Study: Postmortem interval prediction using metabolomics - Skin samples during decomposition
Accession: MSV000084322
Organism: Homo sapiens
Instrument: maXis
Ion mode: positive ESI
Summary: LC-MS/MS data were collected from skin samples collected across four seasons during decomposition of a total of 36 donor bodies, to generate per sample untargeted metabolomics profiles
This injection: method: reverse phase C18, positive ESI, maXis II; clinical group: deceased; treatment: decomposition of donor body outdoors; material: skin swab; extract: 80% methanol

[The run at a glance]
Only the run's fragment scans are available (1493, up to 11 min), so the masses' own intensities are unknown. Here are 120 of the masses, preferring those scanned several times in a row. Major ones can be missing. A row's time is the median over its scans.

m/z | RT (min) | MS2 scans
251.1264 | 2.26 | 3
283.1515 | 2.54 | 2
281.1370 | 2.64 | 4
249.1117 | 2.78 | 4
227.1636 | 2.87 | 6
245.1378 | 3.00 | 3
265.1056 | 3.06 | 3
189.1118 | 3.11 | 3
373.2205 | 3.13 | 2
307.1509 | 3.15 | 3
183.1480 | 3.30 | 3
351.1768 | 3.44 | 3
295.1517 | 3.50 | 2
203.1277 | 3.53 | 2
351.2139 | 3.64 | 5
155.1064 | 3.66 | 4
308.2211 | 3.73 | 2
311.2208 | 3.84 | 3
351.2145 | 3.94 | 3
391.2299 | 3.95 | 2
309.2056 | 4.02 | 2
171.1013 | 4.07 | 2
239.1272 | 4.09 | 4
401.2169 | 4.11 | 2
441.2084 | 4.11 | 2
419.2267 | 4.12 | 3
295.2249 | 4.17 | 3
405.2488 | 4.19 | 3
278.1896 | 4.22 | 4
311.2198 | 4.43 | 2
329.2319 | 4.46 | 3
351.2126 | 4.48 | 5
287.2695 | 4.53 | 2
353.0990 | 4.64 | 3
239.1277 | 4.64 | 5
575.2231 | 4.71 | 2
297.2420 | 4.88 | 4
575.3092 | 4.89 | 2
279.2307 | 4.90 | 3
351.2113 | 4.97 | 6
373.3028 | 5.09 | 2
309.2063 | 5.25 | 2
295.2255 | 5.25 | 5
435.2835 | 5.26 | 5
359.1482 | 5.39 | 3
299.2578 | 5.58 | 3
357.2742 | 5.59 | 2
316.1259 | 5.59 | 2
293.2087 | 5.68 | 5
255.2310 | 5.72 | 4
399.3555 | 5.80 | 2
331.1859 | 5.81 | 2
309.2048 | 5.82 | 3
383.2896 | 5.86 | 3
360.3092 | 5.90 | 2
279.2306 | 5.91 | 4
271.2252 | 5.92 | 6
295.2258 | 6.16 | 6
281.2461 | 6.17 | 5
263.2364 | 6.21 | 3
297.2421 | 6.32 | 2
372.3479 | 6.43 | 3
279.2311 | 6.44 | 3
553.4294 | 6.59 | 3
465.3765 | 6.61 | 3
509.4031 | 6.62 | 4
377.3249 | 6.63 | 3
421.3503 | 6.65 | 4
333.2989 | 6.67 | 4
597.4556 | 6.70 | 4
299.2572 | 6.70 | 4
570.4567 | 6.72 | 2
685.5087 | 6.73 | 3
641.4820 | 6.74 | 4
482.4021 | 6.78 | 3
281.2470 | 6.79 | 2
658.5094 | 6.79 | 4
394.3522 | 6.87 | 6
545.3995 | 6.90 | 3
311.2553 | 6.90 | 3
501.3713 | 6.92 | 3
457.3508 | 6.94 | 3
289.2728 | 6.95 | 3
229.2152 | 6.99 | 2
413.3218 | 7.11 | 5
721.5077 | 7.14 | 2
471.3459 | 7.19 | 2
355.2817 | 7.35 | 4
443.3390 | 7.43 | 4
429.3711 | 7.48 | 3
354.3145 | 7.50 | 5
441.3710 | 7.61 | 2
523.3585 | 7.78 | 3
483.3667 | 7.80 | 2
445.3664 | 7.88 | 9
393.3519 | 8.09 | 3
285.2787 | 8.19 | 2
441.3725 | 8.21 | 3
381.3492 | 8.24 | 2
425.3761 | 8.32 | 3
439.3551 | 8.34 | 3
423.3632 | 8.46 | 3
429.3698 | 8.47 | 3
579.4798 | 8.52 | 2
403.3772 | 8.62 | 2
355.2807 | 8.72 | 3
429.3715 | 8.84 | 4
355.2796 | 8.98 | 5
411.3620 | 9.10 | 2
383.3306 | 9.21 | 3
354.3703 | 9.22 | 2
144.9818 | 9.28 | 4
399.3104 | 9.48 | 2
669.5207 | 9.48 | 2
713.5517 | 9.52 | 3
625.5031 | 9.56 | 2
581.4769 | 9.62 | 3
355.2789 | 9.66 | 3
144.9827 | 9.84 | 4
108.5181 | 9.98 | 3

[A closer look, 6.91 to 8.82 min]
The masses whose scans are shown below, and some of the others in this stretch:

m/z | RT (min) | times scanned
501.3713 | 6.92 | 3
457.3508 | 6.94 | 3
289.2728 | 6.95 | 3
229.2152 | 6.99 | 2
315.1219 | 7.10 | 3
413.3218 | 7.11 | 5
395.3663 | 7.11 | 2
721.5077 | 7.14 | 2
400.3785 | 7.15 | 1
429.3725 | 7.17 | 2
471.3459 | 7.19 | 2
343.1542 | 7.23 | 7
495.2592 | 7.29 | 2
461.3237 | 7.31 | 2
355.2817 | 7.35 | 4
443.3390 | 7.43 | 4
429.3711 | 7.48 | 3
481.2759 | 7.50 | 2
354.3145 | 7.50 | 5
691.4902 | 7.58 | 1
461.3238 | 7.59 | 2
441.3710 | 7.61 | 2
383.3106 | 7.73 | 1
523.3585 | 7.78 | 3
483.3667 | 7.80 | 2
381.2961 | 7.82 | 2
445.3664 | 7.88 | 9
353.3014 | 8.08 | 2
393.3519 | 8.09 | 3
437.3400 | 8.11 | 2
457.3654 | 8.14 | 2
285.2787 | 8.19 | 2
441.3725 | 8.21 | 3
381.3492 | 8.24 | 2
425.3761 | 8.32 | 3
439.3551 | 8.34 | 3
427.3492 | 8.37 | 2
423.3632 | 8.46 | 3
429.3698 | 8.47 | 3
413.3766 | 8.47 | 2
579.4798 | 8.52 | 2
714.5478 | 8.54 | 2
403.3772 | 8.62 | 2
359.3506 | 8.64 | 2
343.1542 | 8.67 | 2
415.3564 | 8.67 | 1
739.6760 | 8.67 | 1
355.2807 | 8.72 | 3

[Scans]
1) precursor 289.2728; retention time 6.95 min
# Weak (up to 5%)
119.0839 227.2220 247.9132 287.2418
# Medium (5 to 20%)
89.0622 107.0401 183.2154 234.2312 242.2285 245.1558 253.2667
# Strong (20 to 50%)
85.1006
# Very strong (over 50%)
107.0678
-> Ion formula C17H37O3+; adduct and structure open. This scan alone may not settle the call. Much of the strong signal is not assigned to this ion.

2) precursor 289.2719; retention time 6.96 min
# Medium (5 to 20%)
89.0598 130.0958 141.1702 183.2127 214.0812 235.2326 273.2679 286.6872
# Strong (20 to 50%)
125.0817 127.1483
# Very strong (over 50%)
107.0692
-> By mass alone: 130.0958 C5H12N3O+, 127.1483 C9H19+, 107.0692 C4H11O3+, 89.0598 C4H9O2+. Formula candidates: C17H37O3+, score 0.30.

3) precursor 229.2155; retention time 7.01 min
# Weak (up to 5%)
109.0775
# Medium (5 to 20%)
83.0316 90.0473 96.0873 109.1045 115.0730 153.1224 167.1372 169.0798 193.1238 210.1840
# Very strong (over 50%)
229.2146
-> Ion formula C14H29O2+; adduct and structure open. This scan alone may not settle the call.

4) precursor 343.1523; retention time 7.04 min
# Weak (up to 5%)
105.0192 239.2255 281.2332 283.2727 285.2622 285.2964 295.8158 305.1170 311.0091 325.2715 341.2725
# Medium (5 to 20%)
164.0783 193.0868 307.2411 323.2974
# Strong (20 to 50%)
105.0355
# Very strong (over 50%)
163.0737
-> Tentatively Di(propylene glycol) dibenzoate, CC(COCC(C)OC(=O)c1ccccc1)OC(=O)c1ccccc1 (C20H22O5, [M+H]+). This scan alone may not settle the call. Estimated probability 0.56.
Structure candidates for C20H22O5 [M+H]+, most likely first: 0.56 Di(propylene glycol) dibenzoate, CC(COCC(C)OC(=O)c1ccccc1)OC(=O)c1ccccc1; 0.07 2-(2-benzoyloxypropoxy)propyl benzoate, CC(COC(=O)c1ccccc1)OCC(C)OC(=O)c1ccccc1; 0.06 3-(3-benzoyloxypropoxy)propyl benzoate, O=C(OCCCOCCCOC(=O)c1ccccc1)c1ccccc1; 0.31 none of these
Annotated peaks: 163.0737 C10H11O2+; 193.0868 C11H13O3+

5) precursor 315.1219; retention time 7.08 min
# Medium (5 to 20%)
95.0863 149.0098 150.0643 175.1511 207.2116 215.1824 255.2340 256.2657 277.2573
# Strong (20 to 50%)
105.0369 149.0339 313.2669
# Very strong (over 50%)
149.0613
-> Likely Diethylene glycol dibenzoate, O=C(OCCOCCOC(=O)c1ccccc1)c1ccccc1 (C18H18O5, [M+H]+). Much of the strong signal is not assigned to this ion.

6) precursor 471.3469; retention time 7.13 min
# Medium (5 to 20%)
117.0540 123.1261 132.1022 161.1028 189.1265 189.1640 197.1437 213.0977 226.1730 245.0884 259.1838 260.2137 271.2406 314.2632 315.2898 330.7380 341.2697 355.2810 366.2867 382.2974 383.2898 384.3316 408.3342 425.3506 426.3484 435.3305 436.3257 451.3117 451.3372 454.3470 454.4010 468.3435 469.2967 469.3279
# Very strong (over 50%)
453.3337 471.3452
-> Ion formula probably C30H47O4+. Estimated probability 0.87.
Structure candidates for C30H46O4 [M+H]+, most likely first: 0.13 Ganoderone c, CC(CCC1OC1(C)CO)C1CCC2(C)C3=C(CCC12C)C1(C)CCC(=O)C(C)(C)C1CC3=O; 0.87 none of these
Annotated peaks: 117.0540 C5H9O3+; 189.1265 C13H17O+; 189.1640 C14H21+; 271.2406 C20H31+; 315.2898 C19H39O3+; 341.2697 C20H37O4+; 355.2810 C21H39O4+; 435.3305 C30H43O2+ (loss of 2 H2O); 453.3337 C30H45O3+ (loss of H2O); 471.3452 precursor

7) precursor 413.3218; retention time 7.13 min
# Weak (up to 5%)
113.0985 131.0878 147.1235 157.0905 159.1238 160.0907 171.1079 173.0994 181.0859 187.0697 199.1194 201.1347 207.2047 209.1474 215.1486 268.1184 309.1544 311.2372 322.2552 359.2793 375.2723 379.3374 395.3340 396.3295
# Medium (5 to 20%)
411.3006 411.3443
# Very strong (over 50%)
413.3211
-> Neutral losses: H2S to 379.3374. By mass alone: 147.1235 C5H15N4O+.

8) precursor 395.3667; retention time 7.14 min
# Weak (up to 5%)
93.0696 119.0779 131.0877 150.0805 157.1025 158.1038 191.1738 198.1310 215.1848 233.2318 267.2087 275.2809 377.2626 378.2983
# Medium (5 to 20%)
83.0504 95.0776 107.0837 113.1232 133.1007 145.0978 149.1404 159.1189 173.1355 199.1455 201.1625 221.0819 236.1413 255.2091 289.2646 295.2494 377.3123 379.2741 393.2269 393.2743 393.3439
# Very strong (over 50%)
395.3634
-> Ion formula probably C29H47+. This scan alone may not settle the call.

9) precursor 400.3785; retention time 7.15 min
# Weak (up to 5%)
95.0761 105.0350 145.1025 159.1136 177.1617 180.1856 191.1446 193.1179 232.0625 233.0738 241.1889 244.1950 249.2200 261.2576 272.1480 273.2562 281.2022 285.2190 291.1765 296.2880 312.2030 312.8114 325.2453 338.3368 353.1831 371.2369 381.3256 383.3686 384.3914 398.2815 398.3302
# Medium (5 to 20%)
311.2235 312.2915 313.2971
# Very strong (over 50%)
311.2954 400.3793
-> Ion formula probably C24H50NO3+. Estimated probability 0.57.
Annotated peaks: 311.2954 C20H39O2+ (loss of C4H11NO); 312.2915 C19H38NO2+ (loss of C5H12O); 400.3793 precursor

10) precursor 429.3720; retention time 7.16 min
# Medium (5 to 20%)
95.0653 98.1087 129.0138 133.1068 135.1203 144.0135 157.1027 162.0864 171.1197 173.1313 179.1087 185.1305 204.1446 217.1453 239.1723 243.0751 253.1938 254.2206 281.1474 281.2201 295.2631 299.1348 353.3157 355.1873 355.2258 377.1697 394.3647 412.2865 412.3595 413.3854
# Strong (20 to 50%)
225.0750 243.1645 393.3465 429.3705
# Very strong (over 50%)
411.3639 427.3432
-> Ion formula probably C29H49O2+. Much of the strong signal is not assigned to this ion.

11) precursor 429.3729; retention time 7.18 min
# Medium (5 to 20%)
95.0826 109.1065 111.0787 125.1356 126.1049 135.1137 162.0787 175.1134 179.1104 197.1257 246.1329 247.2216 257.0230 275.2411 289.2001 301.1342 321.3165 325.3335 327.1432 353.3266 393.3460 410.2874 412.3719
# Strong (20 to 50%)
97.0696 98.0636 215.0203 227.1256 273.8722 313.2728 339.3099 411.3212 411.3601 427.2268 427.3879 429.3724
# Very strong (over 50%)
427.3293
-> Ion formula probably C29H49O2+. This scan alone may not settle the call. Much of the strong signal is not assigned to this ion.

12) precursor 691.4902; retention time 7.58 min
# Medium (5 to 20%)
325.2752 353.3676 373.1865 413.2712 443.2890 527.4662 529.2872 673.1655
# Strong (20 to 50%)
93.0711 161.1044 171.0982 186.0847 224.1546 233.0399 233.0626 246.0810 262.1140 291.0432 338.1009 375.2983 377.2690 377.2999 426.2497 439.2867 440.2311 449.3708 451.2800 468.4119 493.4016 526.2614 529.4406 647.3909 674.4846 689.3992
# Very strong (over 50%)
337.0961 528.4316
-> Neutral losses: C6H10O5 to 529.4406. By mass alone: 93.0711 C7H9+.

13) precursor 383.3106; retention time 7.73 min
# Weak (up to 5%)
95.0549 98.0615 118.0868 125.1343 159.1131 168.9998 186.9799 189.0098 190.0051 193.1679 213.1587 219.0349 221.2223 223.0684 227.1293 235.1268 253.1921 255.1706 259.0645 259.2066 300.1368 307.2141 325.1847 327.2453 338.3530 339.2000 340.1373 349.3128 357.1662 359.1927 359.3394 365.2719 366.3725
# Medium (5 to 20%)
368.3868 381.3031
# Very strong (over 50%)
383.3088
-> By mass alone: 125.1343 C9H17+, 118.0868 C5H12NO2+, 98.0615 C5H8NO+.

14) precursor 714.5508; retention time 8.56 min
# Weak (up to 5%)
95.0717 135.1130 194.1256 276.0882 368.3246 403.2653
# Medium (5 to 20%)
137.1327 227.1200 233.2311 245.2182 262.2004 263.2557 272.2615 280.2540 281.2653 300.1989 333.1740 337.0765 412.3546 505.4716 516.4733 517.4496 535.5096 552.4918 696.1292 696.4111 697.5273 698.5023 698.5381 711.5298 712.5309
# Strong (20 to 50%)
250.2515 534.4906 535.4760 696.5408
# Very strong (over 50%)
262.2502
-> A weak lead: HexCer 34:2;O3, C40H75NO9, [M+H]+. Estimated probability 0.64.
Annotated peaks: 137.1327 C10H17+; 250.2515 C17H32N+; 262.2004 C13H28NO4+; 262.2502 C18H32N+; 272.2615 C16H34NO2+; 276.0882 C14H14NO5+; 300.1989 C19H26NO2+; 403.2653 C21H39O7+; 505.4716 C37H61+; 516.4733 C34H62NO2+; 517.4496 C30H61O6+; 534.4906 C34H64NO3+; 535.4760 C34H63O4+; 535.5096 C35H67O3+; 696.5408 C40H74NO8+ (loss of H2O); 697.5273 C40H73O9+ (loss of NH3)

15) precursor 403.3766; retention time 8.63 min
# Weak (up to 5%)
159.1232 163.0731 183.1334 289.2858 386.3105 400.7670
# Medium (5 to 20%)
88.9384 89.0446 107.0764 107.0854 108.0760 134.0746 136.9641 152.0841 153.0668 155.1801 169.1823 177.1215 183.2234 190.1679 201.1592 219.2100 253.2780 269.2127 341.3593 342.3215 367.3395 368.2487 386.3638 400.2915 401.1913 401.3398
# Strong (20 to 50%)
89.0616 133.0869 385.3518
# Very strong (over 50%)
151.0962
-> Likely formula C24H50O4 ([M+H]+, ion C24H51O4+). Estimated probability 0.81. Class: Organooxygen compounds.
Structure candidates for C24H50O4 [M+H]+, most likely first: 0.45 2-[2-(2-octadecoxyethoxy)ethoxy]ethanol, CCCCCCCCCCCCCCCCCCOCCOCCOCCO; 0.04 1-[2-[2-(2-nonoxyethoxy)ethoxy]ethoxy]nonane, CCCCCCCCCOCCOCCOCCOCCCCCCCCC; 0.03 1-[2-[2-(2-hexoxyethoxy)ethoxy]ethoxy]dodecane, CCCCCCCCCCCCOCCOCCOCCOCCCCCC; 0.48 none of these
Annotated peaks: 107.0854 C8H11+; 151.0962 C6H15O4+; 155.1801 C11H23+; 219.2100 C16H27+

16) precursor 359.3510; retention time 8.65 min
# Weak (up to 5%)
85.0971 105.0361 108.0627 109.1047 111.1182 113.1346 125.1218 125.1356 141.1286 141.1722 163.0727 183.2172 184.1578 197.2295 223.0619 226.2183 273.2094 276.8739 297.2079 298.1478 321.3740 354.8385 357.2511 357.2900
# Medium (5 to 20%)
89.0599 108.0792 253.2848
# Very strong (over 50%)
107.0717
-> Likely formula C22H46O3 ([M+H]+, ion C22H47O3+). This scan alone may not settle the call. Estimated probability 0.92.
Structure candidates for C22H46O3 [M+H]+, most likely first: 0.37 2-(2-octadecoxyethoxy)ethanol, CCCCCCCCCCCCCCCCCCOCCOCCO; 0.05 2-[2-(16-methylheptadecoxy)ethoxy]ethanol, CC(C)CCCCCCCCCCCCCCCOCCOCCO; 0.58 none of these
Annotated peaks: 107.0717 C4H11O3+; 141.1286 C9H17O+

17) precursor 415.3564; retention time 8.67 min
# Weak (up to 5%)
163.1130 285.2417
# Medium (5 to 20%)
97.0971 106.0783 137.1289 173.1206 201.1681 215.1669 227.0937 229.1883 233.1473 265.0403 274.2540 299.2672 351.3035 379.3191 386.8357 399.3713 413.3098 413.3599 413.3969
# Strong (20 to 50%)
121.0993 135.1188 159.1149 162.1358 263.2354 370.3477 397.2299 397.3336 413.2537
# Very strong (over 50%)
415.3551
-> Ion formula probably C28H47O2+. This scan alone may not settle the call. Much of the strong signal is not assigned to this ion.

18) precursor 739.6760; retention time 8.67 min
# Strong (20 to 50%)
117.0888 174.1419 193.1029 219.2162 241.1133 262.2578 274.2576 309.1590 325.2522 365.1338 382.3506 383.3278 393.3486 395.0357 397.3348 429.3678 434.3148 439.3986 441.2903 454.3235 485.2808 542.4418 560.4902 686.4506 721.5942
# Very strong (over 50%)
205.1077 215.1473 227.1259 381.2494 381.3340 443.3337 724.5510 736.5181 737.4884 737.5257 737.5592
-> Appears at about the same time as scan 16, and the two masses fit one molecule, C22H46O3, as [M+H]+ there and [2M+Na]+ here. The ion is then C44H92NaO6+.

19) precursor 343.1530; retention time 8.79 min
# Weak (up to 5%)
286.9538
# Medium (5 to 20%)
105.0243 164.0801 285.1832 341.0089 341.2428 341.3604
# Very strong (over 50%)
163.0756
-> Tentatively Di(propylene glycol) dibenzoate, CC(COCC(C)OC(=O)c1ccccc1)OC(=O)c1ccccc1 (C20H22O5, [M+H]+). Estimated probability 0.70.
Structure candidates for C20H22O5 [M+H]+, most likely first: 0.70 Di(propylene glycol) dibenzoate, CC(COCC(C)OC(=O)c1ccccc1)OC(=O)c1ccccc1; 0.30 none of these
Annotated peaks: 163.0756 C10H11O2+

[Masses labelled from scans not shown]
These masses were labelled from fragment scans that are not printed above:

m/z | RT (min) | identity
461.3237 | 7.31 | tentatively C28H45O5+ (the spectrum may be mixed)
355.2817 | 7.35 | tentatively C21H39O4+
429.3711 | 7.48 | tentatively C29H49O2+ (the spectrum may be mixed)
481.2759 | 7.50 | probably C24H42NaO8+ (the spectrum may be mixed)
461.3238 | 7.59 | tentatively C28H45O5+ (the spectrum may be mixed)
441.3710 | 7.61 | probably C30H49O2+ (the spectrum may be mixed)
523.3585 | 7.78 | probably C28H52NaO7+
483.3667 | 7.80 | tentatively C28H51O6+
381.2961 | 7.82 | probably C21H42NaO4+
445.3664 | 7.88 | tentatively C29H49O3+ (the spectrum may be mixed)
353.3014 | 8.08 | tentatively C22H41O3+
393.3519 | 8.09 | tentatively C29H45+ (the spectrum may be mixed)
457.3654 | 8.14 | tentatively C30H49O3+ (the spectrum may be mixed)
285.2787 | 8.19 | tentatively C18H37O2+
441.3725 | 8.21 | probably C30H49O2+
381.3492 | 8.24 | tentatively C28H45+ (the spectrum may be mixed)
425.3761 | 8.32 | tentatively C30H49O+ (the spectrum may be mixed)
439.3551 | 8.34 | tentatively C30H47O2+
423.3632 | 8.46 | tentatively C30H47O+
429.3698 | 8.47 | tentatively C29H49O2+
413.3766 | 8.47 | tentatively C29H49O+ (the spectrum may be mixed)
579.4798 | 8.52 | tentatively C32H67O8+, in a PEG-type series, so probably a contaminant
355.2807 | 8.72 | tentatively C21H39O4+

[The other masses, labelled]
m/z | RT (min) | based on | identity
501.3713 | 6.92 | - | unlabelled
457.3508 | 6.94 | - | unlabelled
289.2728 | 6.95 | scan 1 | probably C17H37O3+ (the spectrum may be mixed), in a PEG-type series, so probably a contaminant
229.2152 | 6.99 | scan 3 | probably C14H29O2+
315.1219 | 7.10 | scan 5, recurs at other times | likely Diethylene glycol dibenzoate, C18H18O5 [M+H]+ (the spectrum may be mixed), usually a lab contaminant (perhaps background, or a peak's tail)
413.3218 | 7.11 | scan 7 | unlabelled
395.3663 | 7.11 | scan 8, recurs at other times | tentatively C29H47+ (perhaps background, or a peak's tail)
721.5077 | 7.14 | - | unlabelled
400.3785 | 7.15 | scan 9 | tentatively C24H50NO3+
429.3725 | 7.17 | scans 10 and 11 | tentatively C29H49O2+ (the spectrum may be mixed)
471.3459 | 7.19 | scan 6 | tentatively C30H47O4+
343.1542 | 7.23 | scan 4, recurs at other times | tentatively Di(propylene glycol) dibenzoate, C20H22O5 [M+H]+, usually a lab contaminant (perhaps background, or a peak's tail)
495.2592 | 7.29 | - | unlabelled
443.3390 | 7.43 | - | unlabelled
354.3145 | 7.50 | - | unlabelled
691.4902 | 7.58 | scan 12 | unlabelled
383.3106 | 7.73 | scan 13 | unlabelled
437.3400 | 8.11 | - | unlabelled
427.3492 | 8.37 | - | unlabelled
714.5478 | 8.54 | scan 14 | tentatively HexCer 34:2;O3, C40H75NO9 [M+H]+
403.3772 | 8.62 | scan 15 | probably C24H50O4 [M+H]+, in a PEG-type series, so probably a contaminant
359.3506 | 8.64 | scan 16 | probably C22H46O3 [M+H]+, in a PEG-type series, so probably a contaminant
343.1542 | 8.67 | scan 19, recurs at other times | tentatively Di(propylene glycol) dibenzoate, C20H22O5 [M+H]+, usually a lab contaminant (perhaps background, or a peak's tail)
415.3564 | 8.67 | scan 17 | tentatively C28H47O2+ (the spectrum may be mixed)
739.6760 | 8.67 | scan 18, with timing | probably [2M+Na]+ of the molecule that gives 359.3506 (C22H46O3), in a PEG-type series, so probably a contaminant

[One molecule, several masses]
- At 8.64 min, 2 masses probably come from one molecule, C22H46O3, in a PEG-type series, so probably a contaminant: 359.3506 [M+H]+ and 739.6760 [2M+Na]+.